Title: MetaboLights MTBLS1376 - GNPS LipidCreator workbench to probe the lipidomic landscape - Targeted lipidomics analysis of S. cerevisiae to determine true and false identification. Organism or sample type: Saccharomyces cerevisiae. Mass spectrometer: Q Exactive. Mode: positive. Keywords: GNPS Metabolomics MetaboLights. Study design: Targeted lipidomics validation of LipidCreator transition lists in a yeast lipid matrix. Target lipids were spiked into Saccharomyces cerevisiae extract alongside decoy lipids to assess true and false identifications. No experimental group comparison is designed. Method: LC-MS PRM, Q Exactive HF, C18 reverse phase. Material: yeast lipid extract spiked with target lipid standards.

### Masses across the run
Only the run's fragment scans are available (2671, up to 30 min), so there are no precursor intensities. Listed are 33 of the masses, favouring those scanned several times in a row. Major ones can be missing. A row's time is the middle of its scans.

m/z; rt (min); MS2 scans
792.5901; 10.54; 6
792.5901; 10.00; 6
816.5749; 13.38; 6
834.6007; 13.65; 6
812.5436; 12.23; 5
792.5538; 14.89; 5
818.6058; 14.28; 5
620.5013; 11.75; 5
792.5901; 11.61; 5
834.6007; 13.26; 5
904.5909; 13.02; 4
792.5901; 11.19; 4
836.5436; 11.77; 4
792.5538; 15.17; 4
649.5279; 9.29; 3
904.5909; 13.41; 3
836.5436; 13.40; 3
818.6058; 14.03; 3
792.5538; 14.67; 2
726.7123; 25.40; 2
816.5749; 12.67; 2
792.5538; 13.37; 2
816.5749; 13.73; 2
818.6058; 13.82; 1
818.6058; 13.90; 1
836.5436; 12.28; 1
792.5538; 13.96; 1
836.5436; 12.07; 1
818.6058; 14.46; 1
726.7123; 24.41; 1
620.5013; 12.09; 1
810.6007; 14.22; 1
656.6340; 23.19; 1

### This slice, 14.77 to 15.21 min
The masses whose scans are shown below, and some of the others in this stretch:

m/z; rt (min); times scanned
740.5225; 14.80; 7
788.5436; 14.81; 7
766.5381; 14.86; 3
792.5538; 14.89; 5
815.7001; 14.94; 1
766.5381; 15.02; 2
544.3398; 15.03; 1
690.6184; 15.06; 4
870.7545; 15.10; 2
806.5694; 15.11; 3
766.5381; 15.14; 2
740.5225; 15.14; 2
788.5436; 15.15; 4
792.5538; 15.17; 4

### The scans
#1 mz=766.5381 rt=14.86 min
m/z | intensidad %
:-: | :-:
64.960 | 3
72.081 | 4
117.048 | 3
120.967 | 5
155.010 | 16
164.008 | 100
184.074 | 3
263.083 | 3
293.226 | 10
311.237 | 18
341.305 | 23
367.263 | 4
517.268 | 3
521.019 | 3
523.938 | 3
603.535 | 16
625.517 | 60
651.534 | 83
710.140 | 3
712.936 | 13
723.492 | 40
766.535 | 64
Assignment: Best ion formula, uncertain: C43H77NO8P+.

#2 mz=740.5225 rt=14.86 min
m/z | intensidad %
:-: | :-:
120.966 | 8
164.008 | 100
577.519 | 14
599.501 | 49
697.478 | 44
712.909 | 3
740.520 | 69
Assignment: C39H76NNaO8P+; most likely C39H76NO8P as [M+Na]+. No structure assigned. This scan alone may not settle the call. (p = 0.73)

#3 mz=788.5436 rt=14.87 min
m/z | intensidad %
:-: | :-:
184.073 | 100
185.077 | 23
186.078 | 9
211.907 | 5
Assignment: Likely the lipid PS 36:2 (C42H78NO10P, [M+H]+). This scan alone may not settle the call. (p = 0.86)

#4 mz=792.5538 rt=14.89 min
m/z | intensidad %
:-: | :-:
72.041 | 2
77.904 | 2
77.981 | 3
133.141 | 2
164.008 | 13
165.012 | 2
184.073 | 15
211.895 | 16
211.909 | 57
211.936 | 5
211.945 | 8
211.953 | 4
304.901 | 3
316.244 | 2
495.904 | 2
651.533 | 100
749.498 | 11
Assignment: Best ion formula, uncertain: C45H79NO8P+.

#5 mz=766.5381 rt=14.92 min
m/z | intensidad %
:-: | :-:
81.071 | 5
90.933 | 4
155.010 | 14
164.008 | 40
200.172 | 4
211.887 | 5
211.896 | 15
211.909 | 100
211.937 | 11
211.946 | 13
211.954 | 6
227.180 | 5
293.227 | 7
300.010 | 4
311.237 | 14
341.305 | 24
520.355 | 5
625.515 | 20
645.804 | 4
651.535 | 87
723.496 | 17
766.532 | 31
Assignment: Composition C43H77NO8P+; not identified further.

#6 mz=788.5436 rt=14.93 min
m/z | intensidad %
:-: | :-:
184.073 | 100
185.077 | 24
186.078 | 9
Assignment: Likely the lipid PS 36:2 (C42H78NO10P, [M+H]+). (p = 0.84)

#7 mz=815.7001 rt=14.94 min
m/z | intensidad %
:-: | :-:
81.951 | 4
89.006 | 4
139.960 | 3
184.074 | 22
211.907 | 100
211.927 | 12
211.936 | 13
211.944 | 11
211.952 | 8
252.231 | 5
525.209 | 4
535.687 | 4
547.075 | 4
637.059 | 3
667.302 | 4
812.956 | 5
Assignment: Composition C47H96N2O6P+; not identified further. Some main peaks are unassigned, so the spectrum may be mixed.

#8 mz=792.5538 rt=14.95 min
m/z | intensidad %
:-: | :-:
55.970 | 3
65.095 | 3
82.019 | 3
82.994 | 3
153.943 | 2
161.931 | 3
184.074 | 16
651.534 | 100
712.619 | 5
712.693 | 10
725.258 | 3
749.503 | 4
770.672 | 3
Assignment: Neutral losses: C2H8NO4P to 651.534. Composition C45H79NO8P+; not identified further.

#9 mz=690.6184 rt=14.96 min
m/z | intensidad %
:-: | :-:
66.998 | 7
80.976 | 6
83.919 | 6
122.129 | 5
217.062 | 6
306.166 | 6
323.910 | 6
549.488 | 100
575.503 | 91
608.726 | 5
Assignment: Reads as inorganic or metal-containing ion. This scan alone may not settle the call. (p = 0.78)

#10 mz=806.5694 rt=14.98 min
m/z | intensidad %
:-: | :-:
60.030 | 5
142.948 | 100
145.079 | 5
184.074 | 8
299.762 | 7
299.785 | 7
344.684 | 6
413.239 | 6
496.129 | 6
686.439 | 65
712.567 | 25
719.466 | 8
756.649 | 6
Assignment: Best ion formula, uncertain: C46H81NO8P+. This scan alone may not settle the call. Some main peaks are unassigned, so the spectrum may be mixed.

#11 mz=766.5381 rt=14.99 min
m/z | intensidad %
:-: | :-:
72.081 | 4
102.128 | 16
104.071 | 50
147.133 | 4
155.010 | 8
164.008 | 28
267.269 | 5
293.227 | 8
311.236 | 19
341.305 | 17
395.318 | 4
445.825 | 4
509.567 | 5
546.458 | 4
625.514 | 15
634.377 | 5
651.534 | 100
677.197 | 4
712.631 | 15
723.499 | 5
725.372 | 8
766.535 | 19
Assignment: Best ion formula, uncertain: C43H77NO8P+. (p = 0.79)

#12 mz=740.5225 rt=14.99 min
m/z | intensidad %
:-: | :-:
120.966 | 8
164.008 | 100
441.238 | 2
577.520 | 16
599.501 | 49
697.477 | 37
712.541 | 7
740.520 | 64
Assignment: Best ion formula, uncertain: C41H75NO8P+. This scan alone may not settle the call.

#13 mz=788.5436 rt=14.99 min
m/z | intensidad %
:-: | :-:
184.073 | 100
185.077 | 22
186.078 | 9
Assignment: Likely the lipid PS 36:2 (C42H78NO10P, [M+H]+). (p = 0.84)

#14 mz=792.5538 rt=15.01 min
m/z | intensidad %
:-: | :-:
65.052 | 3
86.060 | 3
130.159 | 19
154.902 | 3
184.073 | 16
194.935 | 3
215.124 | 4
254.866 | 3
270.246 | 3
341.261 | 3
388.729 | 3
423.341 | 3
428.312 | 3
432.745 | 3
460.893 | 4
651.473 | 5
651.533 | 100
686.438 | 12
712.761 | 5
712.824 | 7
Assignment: Composition C45H79NO8P+; not identified further.

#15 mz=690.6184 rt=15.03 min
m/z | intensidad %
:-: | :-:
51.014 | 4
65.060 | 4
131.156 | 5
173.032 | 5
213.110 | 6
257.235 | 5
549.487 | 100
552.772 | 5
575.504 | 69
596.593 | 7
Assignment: Reads as inorganic or metal-containing ion. This scan alone may not settle the call. (p = 0.78)

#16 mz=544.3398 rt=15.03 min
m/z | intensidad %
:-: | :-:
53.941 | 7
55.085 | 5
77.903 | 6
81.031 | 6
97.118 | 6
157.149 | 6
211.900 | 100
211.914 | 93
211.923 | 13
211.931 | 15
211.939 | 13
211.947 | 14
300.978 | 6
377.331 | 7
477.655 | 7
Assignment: Best ion formula, uncertain: C28H51NO7P+. This scan alone may not settle the call. Some main peaks are unassigned, so the spectrum may be mixed.

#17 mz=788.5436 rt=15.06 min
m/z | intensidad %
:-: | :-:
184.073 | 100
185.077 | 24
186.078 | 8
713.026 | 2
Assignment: Likely the lipid PS 36:2 (C42H78NO10P, [M+H]+). (p = 0.89)

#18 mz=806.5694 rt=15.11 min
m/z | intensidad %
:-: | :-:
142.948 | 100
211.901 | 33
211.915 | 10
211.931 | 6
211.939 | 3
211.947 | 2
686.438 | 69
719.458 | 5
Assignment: Best ion formula, uncertain: C46H81NO8P+. Some main peaks are unassigned, so the spectrum may be mixed.

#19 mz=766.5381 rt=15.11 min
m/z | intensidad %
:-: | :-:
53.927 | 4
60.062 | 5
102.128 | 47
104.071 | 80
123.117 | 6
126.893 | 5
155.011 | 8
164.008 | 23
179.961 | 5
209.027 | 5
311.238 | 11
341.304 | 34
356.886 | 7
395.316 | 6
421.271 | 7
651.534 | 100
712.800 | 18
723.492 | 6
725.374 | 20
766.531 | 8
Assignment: Best ion formula, uncertain: C43H77NO8P+. (p = 0.79)

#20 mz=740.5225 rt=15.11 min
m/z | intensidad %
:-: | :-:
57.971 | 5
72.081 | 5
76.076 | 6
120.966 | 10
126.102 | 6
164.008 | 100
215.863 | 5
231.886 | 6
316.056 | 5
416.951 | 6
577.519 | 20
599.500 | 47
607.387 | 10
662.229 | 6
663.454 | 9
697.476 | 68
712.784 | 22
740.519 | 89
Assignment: Best ion formula, uncertain: C41H75NO8P+. This scan alone may not settle the call.

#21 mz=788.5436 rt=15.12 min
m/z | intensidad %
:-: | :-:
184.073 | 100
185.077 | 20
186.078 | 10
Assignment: Likely the lipid PS 36:2 (C42H78NO10P, [M+H]+). (p = 0.84)

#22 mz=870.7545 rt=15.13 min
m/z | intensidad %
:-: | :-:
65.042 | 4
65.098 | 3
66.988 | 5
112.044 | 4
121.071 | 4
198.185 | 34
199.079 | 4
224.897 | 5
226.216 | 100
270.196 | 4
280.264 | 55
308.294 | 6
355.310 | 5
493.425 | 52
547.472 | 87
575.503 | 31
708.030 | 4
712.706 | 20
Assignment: Best ion formula, uncertain: C55H100NO6+. (p = 0.89) Class: Glycerolipids.

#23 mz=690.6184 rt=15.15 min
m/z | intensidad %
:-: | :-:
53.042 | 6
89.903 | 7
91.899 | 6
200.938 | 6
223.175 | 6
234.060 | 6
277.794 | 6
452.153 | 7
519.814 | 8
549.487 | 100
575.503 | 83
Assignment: Reads as inorganic or metal-containing ion. This scan alone may not settle the call. (p = 0.78)

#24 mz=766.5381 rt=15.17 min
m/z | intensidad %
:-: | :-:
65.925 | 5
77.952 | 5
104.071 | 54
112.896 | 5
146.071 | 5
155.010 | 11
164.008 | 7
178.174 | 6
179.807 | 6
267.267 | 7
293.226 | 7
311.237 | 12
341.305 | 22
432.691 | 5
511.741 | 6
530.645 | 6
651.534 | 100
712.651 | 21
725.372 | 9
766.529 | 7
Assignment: Best ion formula, uncertain: C43H77NO8P+. (p = 0.79)

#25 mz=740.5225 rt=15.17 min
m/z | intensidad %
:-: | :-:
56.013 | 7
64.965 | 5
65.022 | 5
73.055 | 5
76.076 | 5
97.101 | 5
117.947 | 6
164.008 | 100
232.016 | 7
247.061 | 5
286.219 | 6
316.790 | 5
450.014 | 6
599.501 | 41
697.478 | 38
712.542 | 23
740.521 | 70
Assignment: Best ion formula, uncertain: C41H75NO8P+.

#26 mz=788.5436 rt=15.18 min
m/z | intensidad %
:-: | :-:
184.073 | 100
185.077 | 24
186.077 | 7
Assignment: Likely the lipid PS 36:2 (C42H78NO10P, [M+H]+). (p = 0.84)

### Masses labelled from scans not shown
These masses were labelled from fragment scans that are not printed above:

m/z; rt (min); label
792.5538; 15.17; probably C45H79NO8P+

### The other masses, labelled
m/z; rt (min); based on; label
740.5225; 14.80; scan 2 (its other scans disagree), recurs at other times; probably C39H76NO8P [M+Na]+ (perhaps background, or a peak's tail)
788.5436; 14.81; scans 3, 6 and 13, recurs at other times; likely PS 36:2, C42H78NO10P [M+H]+ (perhaps background, or a peak's tail)
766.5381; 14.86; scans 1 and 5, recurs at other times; tentatively C43H77NO8P+ (perhaps background, or a peak's tail)
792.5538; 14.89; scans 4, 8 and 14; tentatively C45H79NO8P+
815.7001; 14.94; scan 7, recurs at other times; probably C47H96N2O6P+ (the spectrum may be mixed) (perhaps background, or a peak's tail)
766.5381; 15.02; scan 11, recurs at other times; tentatively C43H77NO8P+ (perhaps background, or a peak's tail)
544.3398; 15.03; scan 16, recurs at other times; tentatively C28H51NO7P+ (the spectrum may be mixed) (perhaps background, or a peak's tail)
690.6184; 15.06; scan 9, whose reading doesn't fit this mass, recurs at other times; not assigned (perhaps background, or a peak's tail)
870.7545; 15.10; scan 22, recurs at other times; tentatively C55H100NO6+ (perhaps background, or a peak's tail)
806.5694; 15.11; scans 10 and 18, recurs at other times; tentatively C46H81NO8P+ (the spectrum may be mixed) (perhaps background, or a peak's tail)
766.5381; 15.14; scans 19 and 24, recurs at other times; tentatively C43H77NO8P+ (perhaps background, or a peak's tail)
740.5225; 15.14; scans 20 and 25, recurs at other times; tentatively C41H75NO8P+ (perhaps background, or a peak's tail)
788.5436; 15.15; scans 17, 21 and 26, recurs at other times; likely PS 36:2, C42H78NO10P [M+H]+ (perhaps background, or a peak's tail)